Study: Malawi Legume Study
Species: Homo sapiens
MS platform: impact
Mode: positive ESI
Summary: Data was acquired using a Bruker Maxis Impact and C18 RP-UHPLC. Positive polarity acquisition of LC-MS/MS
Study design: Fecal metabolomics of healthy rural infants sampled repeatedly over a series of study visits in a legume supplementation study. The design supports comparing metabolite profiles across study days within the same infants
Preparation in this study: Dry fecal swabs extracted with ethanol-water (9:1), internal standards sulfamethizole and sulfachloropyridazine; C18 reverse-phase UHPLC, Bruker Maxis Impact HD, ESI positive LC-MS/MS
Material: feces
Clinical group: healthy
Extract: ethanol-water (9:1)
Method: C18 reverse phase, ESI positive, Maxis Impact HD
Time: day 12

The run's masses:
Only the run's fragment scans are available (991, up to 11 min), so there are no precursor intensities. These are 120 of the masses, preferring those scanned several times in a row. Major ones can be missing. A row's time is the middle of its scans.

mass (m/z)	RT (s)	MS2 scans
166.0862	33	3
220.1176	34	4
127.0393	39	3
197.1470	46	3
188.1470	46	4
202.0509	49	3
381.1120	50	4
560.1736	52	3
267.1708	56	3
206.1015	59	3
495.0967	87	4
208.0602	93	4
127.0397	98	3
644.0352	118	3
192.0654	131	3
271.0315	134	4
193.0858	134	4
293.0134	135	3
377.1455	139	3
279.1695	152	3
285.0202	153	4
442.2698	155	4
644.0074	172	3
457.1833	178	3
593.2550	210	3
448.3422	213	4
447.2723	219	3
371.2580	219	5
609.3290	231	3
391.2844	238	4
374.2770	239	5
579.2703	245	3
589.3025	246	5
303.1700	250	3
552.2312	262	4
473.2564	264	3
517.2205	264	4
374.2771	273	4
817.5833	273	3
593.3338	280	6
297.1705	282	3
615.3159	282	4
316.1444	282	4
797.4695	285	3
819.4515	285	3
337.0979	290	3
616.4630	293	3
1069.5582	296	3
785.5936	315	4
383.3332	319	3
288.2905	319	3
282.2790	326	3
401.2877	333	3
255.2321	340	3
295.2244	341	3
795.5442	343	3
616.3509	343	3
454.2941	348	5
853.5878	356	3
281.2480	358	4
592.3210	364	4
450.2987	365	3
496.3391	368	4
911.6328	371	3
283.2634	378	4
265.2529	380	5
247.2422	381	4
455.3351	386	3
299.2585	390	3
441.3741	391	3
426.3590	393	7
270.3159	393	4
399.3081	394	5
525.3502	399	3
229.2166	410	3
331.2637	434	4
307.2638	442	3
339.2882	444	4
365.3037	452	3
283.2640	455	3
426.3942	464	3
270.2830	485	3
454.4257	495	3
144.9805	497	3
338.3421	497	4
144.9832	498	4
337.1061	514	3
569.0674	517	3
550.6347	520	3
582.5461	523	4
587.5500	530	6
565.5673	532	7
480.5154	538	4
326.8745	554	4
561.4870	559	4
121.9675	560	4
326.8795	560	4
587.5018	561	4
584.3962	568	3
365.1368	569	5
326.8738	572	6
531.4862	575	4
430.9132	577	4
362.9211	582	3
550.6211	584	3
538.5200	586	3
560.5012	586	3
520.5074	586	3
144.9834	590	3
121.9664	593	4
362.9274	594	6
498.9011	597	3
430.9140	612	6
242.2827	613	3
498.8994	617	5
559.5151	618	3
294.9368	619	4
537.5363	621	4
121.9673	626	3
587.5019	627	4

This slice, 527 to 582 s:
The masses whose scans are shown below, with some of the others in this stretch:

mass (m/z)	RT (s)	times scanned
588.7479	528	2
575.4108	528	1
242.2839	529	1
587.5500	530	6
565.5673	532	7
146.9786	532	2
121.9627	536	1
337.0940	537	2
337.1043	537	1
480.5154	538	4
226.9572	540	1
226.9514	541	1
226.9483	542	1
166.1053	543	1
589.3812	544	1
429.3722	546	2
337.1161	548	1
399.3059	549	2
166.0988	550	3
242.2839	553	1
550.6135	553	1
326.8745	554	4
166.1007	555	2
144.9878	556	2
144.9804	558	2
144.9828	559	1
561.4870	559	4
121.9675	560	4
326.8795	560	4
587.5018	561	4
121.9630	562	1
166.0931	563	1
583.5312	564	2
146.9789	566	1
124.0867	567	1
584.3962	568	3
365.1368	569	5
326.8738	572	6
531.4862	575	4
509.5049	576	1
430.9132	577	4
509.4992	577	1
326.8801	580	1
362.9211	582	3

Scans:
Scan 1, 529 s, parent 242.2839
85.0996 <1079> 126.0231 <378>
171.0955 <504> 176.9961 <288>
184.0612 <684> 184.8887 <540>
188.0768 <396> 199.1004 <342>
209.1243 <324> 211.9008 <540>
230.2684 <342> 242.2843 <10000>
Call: Ion formula probably C16H36N+.

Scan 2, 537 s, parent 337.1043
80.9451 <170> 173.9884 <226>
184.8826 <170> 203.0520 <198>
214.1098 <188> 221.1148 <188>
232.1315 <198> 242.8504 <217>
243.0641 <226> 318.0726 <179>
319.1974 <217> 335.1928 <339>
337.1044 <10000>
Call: Ion formula probably C18H18NaO5+. This scan alone may not settle the call.

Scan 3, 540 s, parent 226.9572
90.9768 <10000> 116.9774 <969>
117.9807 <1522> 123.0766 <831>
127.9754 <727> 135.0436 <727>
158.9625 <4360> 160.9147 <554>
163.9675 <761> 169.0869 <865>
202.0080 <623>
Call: Reads as inorganic or metal-containing ion.

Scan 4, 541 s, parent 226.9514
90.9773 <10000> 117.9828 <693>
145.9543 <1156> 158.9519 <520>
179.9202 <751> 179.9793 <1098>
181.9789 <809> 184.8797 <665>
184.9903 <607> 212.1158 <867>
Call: Reads as salt cluster ion.

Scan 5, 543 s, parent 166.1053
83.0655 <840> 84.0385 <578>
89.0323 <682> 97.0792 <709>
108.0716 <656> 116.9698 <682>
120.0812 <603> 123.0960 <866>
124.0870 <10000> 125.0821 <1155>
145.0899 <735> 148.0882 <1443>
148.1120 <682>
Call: No annotation.

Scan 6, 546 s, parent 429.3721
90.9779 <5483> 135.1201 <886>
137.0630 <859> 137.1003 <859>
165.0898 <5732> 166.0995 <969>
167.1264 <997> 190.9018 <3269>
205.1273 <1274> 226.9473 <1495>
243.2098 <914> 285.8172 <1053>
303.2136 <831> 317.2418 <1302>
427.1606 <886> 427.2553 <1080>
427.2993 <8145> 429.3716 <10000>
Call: Ion formula C29H49O2+; adduct and structure open. This scan alone may not settle the call. Much of the strong signal is not assigned to this ion.

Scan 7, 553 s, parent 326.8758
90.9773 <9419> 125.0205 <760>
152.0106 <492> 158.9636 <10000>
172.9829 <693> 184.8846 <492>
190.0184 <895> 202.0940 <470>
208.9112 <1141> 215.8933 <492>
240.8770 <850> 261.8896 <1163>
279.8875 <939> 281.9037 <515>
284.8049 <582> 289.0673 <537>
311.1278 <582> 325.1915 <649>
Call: Reads as inorganic or metal-containing ion.

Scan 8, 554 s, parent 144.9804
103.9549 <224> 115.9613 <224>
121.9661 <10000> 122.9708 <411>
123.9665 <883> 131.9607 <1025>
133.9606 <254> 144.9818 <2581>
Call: Reads as inorganic or metal-containing ion.

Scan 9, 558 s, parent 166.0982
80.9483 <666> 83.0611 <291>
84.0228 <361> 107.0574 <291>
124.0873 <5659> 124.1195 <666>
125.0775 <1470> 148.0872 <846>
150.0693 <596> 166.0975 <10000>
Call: Mass differences fit H2O to 148.0872, C2H2O to 124.0873. Ion formula probably C8H12N3O+. This scan alone may not settle the call.
Possible structures for C8H11N3O [M+H]+ (probability): N-(2,5-dimethylpyrimidin-4-yl)acetamide, CC(=O)Nc1nc(C)ncc1C (in silico), p=4%; N-(2,6-dimethylpyrimidin-4-yl)acetamide, CC(=O)Nc1cc(C)nc(C)n1 (in silico), p=3%; N-(4,6-dimethylpyrimidin-2-yl)acetamide, CC(=O)Nc1nc(C)cc(C)n1, p=3%; not listed, p=90%

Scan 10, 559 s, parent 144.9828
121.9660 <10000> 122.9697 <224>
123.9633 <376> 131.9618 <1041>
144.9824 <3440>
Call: Reads as inorganic or metal-containing ion.

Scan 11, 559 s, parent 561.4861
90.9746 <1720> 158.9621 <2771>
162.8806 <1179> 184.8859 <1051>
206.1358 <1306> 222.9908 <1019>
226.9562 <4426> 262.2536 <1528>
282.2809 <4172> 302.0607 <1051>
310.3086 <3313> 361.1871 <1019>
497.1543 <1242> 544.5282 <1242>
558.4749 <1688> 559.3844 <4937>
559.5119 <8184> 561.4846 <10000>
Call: Ion formula C34H66NaO4+; adduct and structure open. Another ion of the same compound would help confirm this. Much of the strong signal is not assigned to this ion.

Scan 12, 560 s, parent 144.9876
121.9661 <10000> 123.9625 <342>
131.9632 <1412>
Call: Reads as inorganic or metal-containing ion.

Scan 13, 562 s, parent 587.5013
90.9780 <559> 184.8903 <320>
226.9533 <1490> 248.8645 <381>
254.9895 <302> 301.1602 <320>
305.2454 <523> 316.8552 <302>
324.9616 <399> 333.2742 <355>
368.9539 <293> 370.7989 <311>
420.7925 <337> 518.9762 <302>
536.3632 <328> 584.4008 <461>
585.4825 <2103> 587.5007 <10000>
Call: Ion formula probably C36H68NaO4+. This scan alone may not settle the call.

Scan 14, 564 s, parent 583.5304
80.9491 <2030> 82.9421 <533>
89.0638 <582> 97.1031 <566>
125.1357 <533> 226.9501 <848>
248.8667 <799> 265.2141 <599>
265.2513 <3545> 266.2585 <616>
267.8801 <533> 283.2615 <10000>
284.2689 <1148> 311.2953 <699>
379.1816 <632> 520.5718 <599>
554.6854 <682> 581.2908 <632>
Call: Ion formula probably C36H71O5+.

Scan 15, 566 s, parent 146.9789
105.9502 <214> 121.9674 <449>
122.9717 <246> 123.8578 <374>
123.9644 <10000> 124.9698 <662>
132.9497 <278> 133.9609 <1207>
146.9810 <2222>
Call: Reads as inorganic or metal-containing ion.

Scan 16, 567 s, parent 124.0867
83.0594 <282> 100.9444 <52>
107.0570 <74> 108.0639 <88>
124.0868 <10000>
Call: Ion formula C6H10N3+; adduct and structure open.

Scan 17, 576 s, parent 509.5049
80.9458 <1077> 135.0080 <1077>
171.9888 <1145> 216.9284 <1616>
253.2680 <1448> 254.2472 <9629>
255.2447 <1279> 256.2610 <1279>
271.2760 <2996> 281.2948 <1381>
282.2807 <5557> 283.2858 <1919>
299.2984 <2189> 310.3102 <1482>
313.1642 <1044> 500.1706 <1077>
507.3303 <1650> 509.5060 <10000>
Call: Ion formula C32H65N2O2+; adduct and structure open. This scan alone may not settle the call.

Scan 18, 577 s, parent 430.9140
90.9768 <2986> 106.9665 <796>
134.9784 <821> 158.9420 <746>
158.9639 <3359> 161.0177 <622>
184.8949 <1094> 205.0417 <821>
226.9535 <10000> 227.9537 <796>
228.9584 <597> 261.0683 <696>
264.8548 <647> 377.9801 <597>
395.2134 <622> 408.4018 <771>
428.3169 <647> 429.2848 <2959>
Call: Reads as salt cluster ion. This scan alone may not settle the call.

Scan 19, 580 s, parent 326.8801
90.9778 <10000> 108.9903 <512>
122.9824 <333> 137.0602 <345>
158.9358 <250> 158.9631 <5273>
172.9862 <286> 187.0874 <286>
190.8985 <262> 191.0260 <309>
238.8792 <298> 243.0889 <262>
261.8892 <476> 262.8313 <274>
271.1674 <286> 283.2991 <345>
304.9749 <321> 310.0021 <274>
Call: Likely salt cluster ion: C2H6O6Cl2Na4K+.

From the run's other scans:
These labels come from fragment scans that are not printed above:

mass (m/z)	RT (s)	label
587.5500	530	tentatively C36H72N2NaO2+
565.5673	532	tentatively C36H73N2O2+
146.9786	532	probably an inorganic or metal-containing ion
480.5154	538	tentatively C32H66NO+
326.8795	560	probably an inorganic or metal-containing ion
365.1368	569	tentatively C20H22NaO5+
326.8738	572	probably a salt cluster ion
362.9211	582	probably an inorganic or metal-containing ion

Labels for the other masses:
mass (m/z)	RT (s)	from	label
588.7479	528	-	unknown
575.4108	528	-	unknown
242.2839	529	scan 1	tentatively C16H36N+
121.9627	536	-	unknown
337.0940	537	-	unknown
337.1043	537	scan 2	tentatively C18H18NaO5+
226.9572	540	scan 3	probably an inorganic or metal-containing ion
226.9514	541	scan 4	probably a salt cluster ion
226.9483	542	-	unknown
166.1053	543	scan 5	unknown
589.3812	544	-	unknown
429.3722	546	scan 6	probably C29H49O2+ (the spectrum may be mixed)
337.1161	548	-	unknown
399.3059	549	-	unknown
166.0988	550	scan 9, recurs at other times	tentatively C8H12N3O+ (perhaps background, or a peak's tail)
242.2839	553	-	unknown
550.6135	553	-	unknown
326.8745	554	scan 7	probably an inorganic or metal-containing ion
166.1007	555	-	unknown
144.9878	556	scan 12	probably an inorganic or metal-containing ion
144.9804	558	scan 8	probably an inorganic or metal-containing ion
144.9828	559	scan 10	probably an inorganic or metal-containing ion
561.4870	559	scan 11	probably C34H66NaO4+ (the spectrum may be mixed)
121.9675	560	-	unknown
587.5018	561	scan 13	tentatively C36H68NaO4+
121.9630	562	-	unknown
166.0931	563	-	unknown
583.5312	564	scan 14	tentatively C36H71O5+
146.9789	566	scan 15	probably an inorganic or metal-containing ion
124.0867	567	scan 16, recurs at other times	probably C6H10N3+ (perhaps background, or a peak's tail)
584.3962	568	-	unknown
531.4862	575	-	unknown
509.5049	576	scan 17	probably C32H65N2O2+
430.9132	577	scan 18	probably a salt cluster ion
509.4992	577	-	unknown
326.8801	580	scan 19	probably a salt cluster ion